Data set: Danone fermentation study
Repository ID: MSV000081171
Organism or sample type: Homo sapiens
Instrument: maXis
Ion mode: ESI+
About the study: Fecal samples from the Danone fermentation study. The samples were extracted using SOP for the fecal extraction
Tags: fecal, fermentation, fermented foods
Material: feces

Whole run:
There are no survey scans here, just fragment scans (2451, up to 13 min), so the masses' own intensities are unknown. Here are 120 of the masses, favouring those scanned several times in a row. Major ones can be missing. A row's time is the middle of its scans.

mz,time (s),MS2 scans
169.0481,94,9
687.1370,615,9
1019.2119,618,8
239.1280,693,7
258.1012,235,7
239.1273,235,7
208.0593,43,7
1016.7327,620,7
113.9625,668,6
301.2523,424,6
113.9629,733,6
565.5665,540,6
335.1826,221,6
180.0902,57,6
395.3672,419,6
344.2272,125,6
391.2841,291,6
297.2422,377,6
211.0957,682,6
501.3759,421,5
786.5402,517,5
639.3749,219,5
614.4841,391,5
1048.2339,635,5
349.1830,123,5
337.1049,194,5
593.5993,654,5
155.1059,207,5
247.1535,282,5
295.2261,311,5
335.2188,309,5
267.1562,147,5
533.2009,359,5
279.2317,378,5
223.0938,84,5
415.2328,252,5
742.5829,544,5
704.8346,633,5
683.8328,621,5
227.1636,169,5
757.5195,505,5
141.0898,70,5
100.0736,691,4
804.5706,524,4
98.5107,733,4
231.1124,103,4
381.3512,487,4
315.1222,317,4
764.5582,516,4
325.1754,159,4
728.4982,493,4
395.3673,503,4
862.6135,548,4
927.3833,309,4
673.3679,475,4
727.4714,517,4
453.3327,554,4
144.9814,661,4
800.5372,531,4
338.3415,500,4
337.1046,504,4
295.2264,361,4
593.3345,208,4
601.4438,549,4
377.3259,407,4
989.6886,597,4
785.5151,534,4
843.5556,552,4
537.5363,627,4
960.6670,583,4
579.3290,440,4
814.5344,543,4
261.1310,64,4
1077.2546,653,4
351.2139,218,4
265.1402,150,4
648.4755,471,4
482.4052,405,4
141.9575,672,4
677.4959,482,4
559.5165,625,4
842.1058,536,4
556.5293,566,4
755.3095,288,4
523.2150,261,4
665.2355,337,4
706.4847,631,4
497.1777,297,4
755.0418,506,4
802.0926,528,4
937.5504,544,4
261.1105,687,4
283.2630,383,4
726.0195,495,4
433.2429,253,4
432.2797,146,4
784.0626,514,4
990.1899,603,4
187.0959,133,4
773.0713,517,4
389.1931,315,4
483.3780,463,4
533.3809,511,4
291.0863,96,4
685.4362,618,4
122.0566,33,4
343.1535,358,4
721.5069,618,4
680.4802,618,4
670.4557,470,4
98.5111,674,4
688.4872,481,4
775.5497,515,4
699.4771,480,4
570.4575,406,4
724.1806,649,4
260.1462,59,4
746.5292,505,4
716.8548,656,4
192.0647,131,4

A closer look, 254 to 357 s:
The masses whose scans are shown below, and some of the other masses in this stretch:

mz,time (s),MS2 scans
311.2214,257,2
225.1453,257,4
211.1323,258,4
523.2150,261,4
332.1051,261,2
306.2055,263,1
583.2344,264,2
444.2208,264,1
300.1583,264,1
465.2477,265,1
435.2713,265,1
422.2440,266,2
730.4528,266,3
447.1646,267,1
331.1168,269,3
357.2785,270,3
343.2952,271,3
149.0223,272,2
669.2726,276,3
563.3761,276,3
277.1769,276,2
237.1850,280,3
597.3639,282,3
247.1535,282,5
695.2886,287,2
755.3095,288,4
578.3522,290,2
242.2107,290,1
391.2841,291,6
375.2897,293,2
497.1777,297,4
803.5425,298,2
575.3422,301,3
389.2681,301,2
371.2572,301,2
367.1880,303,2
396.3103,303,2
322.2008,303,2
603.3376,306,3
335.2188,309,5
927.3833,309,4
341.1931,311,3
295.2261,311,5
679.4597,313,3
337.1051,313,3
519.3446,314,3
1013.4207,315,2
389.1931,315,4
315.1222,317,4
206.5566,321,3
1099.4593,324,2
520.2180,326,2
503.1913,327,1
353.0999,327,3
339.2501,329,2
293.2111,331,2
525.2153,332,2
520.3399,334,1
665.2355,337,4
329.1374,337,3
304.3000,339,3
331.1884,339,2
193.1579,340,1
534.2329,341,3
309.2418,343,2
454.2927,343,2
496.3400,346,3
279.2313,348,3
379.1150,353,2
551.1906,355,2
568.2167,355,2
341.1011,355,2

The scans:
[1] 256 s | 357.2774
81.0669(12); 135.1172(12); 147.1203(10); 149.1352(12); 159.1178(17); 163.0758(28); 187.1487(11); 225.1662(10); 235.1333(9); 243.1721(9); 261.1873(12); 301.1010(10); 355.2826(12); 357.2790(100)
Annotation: Formula: undetermined. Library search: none.

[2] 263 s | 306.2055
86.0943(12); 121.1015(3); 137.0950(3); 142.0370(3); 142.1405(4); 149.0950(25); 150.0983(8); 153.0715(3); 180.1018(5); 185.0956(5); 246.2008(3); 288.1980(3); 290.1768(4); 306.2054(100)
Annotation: Ion C18H28NO3+, likely [M+H]+ of C18H27NO3; structure open.

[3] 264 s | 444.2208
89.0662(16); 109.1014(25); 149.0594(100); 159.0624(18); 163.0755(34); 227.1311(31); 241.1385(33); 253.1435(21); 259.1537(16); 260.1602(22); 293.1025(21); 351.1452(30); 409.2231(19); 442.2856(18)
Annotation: Tentative composition C21H34NO9+. This ion alone may not settle the call.

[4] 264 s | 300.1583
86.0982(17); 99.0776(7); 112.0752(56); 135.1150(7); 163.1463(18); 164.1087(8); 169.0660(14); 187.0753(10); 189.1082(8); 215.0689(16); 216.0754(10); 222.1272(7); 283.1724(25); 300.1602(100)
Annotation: Small ions: 163.1463 C12H19+, 135.1150 C10H15+, 112.0752 C6H10NO+. Formula: undetermined. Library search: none.

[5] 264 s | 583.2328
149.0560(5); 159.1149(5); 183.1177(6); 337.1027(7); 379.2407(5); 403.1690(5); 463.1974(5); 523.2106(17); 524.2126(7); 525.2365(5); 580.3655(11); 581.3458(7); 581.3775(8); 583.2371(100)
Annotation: Mass differences fit C2H4O2 to 523.2106, C6H12O6 to 403.1690. Small ions: 159.1149 C12H15+. Formula: undetermined. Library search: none.

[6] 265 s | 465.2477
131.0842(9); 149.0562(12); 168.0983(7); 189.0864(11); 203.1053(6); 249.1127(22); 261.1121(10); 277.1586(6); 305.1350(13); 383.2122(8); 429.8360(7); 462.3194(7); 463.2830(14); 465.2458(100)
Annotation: Small ions: 131.0842 C10H11+. Formula: undetermined. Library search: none.

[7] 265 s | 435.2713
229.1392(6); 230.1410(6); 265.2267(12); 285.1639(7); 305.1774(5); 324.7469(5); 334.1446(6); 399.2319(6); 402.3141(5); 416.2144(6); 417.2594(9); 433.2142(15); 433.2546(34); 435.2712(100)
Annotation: Tentative composition C25H39O6+. This scan alone may not settle the call.

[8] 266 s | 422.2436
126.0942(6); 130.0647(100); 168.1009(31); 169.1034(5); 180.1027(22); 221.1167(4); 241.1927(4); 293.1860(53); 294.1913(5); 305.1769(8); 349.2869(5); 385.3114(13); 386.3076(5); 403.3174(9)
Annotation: Ion C25H32N3O3+, likely [M+H]+ of C25H31N3O3; structure open. (p = 0.85).
Peak formulas, by exact mass:
- 130.0647 = C9H8N+
- 168.1009 = C9H14NO2+
- 221.1167 = C13H17O3+
- 241.1927 = C18H25+
- 293.1860 = C19H23N3+•

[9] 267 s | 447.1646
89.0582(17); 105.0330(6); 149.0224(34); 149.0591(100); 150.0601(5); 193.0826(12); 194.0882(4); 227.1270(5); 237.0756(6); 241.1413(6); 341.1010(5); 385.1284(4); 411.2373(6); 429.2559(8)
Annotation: Ion C23H27O9+, likely [M+H]+ of C23H26O9; structure open. (p = 0.92). Class: Benzene and substituted derivatives.
Peak formulas, by exact mass:
- 89.0582 = C4H9O2+
- 105.0330 = C7H5O+
- 149.0224 = C8H5O3+
- 149.0591 = C9H9O2+
- 227.1270 = C12H19O4+
- 241.1413 = C13H21O4+
- 341.1010 = C19H17O6+
Ranked candidates for C23H26O9 [M+H]+:
- O=C(OCCOCCOC(=O)c1ccccc1C(=O)OCCOCCO)c1ccccc1 (in silico) (22%)
- something else (78%)

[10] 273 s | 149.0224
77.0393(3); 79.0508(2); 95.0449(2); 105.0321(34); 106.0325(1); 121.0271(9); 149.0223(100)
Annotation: Composition C8H5O3+; not identified further. (p = 1.00).
Peak formulas, by exact mass:
- 105.0321 = C7H5O+ (loss of CO2)
- 121.0271 = C7H5O2+ (loss of CO)
- 149.0223 = C8H5O3+ (precursor)

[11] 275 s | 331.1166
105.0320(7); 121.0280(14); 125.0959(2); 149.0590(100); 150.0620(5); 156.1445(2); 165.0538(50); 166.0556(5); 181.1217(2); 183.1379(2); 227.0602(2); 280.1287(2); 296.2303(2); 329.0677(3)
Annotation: Ion C18H19O6+, likely [M+H]+ of C18H18O6; structure open. (p = 0.94).
Peak formulas, by exact mass:
- 105.0320 = C7H5O+
- 121.0280 = C7H5O2+
- 149.0590 = C9H9O2+
- 165.0538 = C9H9O3+
Ranked candidates for C18H18O6 [M+H]+:
- O=C(OCCOCCOC(=O)c1ccc(O)cc1)c1ccccc1 (in silico) (15%)
- O=C(OCCOCCOC(=O)c1ccccc1O)c1ccccc1 (in silico) (3%)
- something else (82%)

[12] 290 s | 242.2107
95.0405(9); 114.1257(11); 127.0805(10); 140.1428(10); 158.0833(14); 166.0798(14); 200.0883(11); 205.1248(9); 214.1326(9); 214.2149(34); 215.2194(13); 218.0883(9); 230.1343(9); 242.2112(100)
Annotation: Mass differences fit CO to 214.2149. Small ions: 140.1428 C9H18N+. Formula: undetermined. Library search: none.

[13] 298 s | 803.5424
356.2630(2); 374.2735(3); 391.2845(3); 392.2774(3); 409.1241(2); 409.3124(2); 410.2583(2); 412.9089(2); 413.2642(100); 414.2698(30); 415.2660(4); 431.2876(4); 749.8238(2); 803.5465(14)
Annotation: Composition C48H76NaO8+; not identified further. (p = 1.00) Class: Steroids and steroid derivatives.

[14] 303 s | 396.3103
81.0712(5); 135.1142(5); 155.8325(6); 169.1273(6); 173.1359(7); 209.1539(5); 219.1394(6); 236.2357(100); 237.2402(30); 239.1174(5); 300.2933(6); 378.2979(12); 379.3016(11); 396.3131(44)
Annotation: Composition C23H42NO4+; not identified further. (p = 0.98).
Peak formulas, by exact mass:
- 236.2357 = C16H30N+
- 378.2979 = C23H40NO3+ (loss of H2O)

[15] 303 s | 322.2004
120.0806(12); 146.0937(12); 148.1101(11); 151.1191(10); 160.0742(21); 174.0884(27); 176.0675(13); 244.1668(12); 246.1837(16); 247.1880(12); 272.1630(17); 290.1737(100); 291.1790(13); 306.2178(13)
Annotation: Ion C18H28NO4+, likely [M+H]+ of C18H27NO4; structure open. (p = 0.79).
Peak formulas, by exact mass:
- 120.0806 = C8H10N+
- 148.1101 = C10H14N+
- 160.0742 = C10H10NO+
- 244.1668 = C16H22NO+ (loss of C2H6O3)
- 246.1837 = C16H24NO+ (loss of C2H4O3)
- 272.1630 = C17H22NO2+
- 290.1737 = C17H24NO3+ (loss of CH4O)

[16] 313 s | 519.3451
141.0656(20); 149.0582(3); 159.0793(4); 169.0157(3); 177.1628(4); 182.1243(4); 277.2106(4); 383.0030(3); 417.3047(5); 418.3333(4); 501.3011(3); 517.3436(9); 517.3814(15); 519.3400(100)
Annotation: Formula: undetermined. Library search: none.

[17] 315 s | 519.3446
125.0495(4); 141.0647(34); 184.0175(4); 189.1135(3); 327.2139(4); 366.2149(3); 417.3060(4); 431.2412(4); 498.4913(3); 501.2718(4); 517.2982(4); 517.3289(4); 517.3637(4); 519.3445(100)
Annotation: Small ions: 141.0647 C6H9N2O2+. Formula: undetermined. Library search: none.

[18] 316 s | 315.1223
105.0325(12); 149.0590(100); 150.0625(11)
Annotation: [M+H]+ of C18H18O5; best candidate, uncertain: Diethylene glycol dibenzoate, O=C(OCCOCCOC(=O)c1ccccc1)c1ccccc1. (p = 0.62).
Peak formulas, by exact mass:
- 105.0325 = C7H5O+
- 149.0590 = C9H9O2+
Ranked candidates for C18H18O5 [M+H]+:
- Diethylene glycol dibenzoate, O=C(OCCOCCOC(=O)c1ccccc1)c1ccccc1 (62%)
- something else (38%)

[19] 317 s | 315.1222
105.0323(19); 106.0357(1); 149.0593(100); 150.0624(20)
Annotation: [M+H]+ of C18H18O5; best candidate, uncertain: Diethylene glycol dibenzoate, O=C(OCCOCCOC(=O)c1ccccc1)c1ccccc1. (p = 0.62).
Peak formulas, by exact mass:
- 105.0323 = C7H5O+
- 149.0593 = C9H9O2+
Ranked candidates for C18H18O5 [M+H]+:
- Diethylene glycol dibenzoate, O=C(OCCOCCOC(=O)c1ccccc1)c1ccccc1 (62%)
- something else (38%)

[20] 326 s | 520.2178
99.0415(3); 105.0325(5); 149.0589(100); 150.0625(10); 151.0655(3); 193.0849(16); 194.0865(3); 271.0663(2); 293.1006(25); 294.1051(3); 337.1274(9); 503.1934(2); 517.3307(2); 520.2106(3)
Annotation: Ion C26H34NO10+, likely [M+NH4]+ of C26H30O10; structure open. (p = 0.96). Class: Benzene and substituted derivatives.
Peak formulas, by exact mass:
- 105.0325 = C7H5O+
- 149.0589 = C9H9O2+
- 193.0849 = C11H13O3+
- 293.1006 = C15H17O6+
- 337.1274 = C17H21O7+
- 520.2106 = C26H34NO10+ (precursor)
Ranked candidates for C26H30O10 [M+NH4]+:
- O=C(CCC(=O)OCCOCCOC(=O)c1ccccc1)OCCOCCOC(=O)c1ccccc1 (in silico) (23%)
- something else (77%)

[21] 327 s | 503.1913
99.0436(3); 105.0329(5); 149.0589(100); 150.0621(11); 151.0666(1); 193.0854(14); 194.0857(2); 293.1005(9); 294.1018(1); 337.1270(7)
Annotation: Appears at about the same time as scan 20, and the two masses fit one molecule, C26H30O10, as [M+NH4]+ there and [M+H]+ here. So this ion is probably C26H31O10+.
Peak formulas, by exact mass:
- 105.0329 = C7H5O+
- 149.0589 = C9H9O2+
- 193.0854 = C11H13O3+
- 293.1005 = C15H17O6+
- 337.1270 = C17H21O7+
Ranked candidates for C26H30O10 [M+H]+:
- O=C(CCC(=O)OCCOCCOC(=O)c1ccccc1)OCCOCCOC(=O)c1ccccc1 (in silico) (22%)
- something else (78%)

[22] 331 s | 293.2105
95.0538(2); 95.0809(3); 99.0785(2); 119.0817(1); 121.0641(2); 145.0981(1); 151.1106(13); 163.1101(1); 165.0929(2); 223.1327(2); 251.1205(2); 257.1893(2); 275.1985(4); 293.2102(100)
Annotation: Composition C18H29O3+; not identified further. (p = 0.98).
Peak formulas, by exact mass:
- 121.0641 = C8H9O+
- 151.1106 = C10H15O+
- 163.1101 = C11H15O+
- 257.1893 = C18H25O+ (loss of 2 H2O)
- 275.1985 = C18H27O2+ (loss of H2O)
- 293.2102 = C18H29O3+ (precursor)
Ranked candidates for C18H28O3 [M+H]+:
- Mueggelone, CCC=CCC1OC1C=CC1CCCCCCCC(=O)O1 (21%)
- 9,10-EOT, CCC=CCC=CC=C1OC1CCCCCCCC(=O)O (3%)
- something else (76%)

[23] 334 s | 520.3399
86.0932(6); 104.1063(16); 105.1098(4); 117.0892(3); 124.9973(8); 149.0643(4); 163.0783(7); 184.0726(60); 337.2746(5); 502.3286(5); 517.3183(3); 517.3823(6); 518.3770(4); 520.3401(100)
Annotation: [M+H]+ of LPC 18:2, C26H50NO7P (rule-based lipid annotation).
Peak formulas, by exact mass:
- 104.1063 = C5H14NO+
- 117.0892 = C6H13O2+
- 184.0726 = C5H15NO4P+
- 520.3401 = C26H51NO7P+ (precursor)

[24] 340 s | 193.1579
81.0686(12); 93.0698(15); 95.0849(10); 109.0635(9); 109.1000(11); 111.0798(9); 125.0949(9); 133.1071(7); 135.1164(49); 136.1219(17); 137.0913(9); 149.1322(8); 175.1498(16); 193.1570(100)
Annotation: Composition C13H21O+; not identified further. (p = 0.99).
Peak formulas, by exact mass:
- 81.0686 = C6H9+
- 93.0698 = C7H9+
- 95.0849 = C7H11+ (loss of C6H10O)
- 109.0635 = C7H9O+ (loss of C6H12)
- 109.1000 = C8H13+ (loss of C5H8O)
- 111.0798 = C7H11O+ (loss of C6H10)
- 125.0949 = C8H13O+ (loss of C5H8)
- 135.1164 = C10H15+ (loss of C3H6O)
- 149.1322 = C11H17+ (loss of C2H4O)
- 193.1570 = C13H21O+ (precursor)
Ranked candidates for C13H20O [M+H]+:
- Ionone, CC(=O)C=CC1C(C)=CCCC1(C)C (25%)
- beta-ionone, CC(=O)C=CC1=C(C)CCCC1(C)C (16%)
- pseudoionone, CC(=O)C=CC=C(C)CCC=C(C)C (10%)
- Myrac aldehyde, CC(C)=CCCC1=CCC(C=O)CC1 (7%)
- gamma-ionone, C=C1CCCC(C)(C)C1C=CC(C)=O (5%)
- something else (37%)

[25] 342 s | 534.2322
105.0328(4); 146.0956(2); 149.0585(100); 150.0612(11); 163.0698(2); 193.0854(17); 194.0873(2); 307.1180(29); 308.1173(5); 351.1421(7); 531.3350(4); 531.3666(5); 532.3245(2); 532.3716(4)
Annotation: Composition C27H36NO10+; not identified further. (p = 0.98). Class: Benzene and substituted derivatives.
Peak formulas, by exact mass:
- 105.0328 = C7H5O+
- 149.0585 = C9H9O2+
- 193.0854 = C11H13O3+
- 307.1180 = C19H17NO3+•
- 351.1421 = C18H23O7+

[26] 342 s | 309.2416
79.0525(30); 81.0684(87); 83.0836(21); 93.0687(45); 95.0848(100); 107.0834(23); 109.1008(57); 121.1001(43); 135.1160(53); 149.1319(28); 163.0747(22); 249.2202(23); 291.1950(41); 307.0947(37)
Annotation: Composition C19H33O3+; not identified further. (p = 1.00).
Peak formulas, by exact mass:
- 81.0684 = C6H9+
- 93.0687 = C7H9+
- 95.0848 = C7H11+
- 109.1008 = C8H13+
- 121.1001 = C9H13+
- 135.1160 = C10H15+
- 149.1319 = C11H17+
- 163.0747 = C10H11O2+
- 249.2202 = C17H29O+ (loss of C2H4O2)

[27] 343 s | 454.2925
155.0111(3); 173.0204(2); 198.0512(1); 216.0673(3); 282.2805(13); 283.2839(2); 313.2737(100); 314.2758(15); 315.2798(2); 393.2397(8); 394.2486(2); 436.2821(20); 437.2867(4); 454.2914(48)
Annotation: LPE 16:0, C21H44NO7P, [M+H]+; lysophosphatidylethanolamine by its class-specific fragments. The spectrum gives chain length, not branching or attachment site.

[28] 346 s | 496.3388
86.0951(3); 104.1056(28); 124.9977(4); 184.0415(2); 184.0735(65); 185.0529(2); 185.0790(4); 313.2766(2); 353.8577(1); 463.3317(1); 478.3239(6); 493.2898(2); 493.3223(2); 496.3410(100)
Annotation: Tentative: LPC 16:0 (C24H50NO7P, [M+H]+). Compound class: lysophosphatidylcholine.
Peak formulas, by exact mass:
- 86.0951 = C5H12N+
- 104.1056 = C5H14NO+
- 478.3239 = C24H49NO6P+ (loss of H2O)
- 496.3410 = C24H51NO7P+ (precursor)

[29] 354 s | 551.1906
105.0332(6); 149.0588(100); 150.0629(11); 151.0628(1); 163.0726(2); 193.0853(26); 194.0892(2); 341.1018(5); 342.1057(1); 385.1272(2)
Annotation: Ion C30H31O10+, likely [M+H]+ of C30H30O10; structure open. (p = 0.98). Class: Benzene and substituted derivatives.
Peak formulas, by exact mass:
- 105.0332 = C7H5O+
- 149.0588 = C9H9O2+
- 193.0853 = C11H13O3+
Ranked candidates for C30H30O10 [M+H]+:
- O=C(OCCOCCOC(=O)c1ccccc1C(=O)OCCOCCOC(=O)c1ccccc1)c1ccccc1 (in silico) (22%)
- something else (78%)

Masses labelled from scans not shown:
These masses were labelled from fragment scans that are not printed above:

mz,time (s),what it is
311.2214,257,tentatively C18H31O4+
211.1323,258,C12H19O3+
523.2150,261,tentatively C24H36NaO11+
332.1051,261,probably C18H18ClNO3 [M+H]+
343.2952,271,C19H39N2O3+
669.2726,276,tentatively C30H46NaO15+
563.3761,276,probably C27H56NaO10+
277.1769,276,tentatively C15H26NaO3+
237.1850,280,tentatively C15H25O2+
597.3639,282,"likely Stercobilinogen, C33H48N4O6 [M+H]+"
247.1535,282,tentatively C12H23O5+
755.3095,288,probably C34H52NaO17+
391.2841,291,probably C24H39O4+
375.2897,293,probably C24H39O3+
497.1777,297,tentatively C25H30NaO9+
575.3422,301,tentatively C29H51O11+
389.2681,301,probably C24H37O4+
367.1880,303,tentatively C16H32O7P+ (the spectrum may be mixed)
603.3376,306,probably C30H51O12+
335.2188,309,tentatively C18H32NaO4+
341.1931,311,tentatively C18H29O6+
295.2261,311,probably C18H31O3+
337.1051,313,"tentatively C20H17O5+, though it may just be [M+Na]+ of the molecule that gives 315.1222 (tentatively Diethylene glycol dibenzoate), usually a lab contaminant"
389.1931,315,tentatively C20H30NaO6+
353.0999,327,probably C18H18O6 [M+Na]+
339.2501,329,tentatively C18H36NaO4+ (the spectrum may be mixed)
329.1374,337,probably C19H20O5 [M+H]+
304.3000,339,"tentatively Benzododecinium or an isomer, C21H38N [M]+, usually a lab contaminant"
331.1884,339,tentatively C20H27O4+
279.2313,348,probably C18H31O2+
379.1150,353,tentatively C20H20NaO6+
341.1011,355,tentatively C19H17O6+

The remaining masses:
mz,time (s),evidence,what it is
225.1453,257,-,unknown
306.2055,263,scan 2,probably C18H27NO3 [M+H]+
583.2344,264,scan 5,unknown
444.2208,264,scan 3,tentatively C21H34NO9+
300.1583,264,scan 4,unknown
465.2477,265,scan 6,unknown
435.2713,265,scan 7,tentatively C25H39O6+
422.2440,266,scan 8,probably C25H31N3O3 [M+H]+
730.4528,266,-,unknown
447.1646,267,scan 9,probably C23H26O9 [M+H]+
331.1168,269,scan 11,probably C18H18O6 [M+H]+
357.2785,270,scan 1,unknown
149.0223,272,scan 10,C8H5O3+
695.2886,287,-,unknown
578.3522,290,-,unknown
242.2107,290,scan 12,unknown
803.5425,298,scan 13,C48H76NaO8+
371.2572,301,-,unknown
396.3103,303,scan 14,C23H42NO4+
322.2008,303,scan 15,probably C18H27NO4 [M+H]+
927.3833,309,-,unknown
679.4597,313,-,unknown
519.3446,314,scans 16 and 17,unknown
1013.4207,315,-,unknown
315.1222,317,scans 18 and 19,"tentatively Diethylene glycol dibenzoate, C18H18O5 [M+H]+, usually a lab contaminant"
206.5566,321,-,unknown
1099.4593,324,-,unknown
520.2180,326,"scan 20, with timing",probably [M+NH4]+ of the molecule that gives 503.1913 (C26H30O10)
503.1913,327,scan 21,probably C26H30O10 [M+H]+
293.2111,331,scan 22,C18H29O3+
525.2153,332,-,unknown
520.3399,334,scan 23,"LPC 18:2, C26H50NO7P [M+H]+"
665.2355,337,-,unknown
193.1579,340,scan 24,C13H21O+
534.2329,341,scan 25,C27H36NO10+
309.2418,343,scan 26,C19H33O3+
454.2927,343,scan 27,"LPE 16:0, C21H44NO7P [M+H]+"
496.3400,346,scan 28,"tentatively LPC 16:0 or an isomer, C24H50NO7P [M+H]+"
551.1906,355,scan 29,probably C30H30O10 [M+H]+
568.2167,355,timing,probably [M+NH4]+ of the molecule that gives 551.1906 (C30H30O10)

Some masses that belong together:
- At 327 s, 2 masses probably come from one molecule, C26H30O10: 503.1913 [M+H]+ and 520.2180 [M+NH4]+.
- At 355 s, 2 masses probably come from one molecule, C30H30O10: 551.1906 [M+H]+ and 568.2167 [M+NH4]+.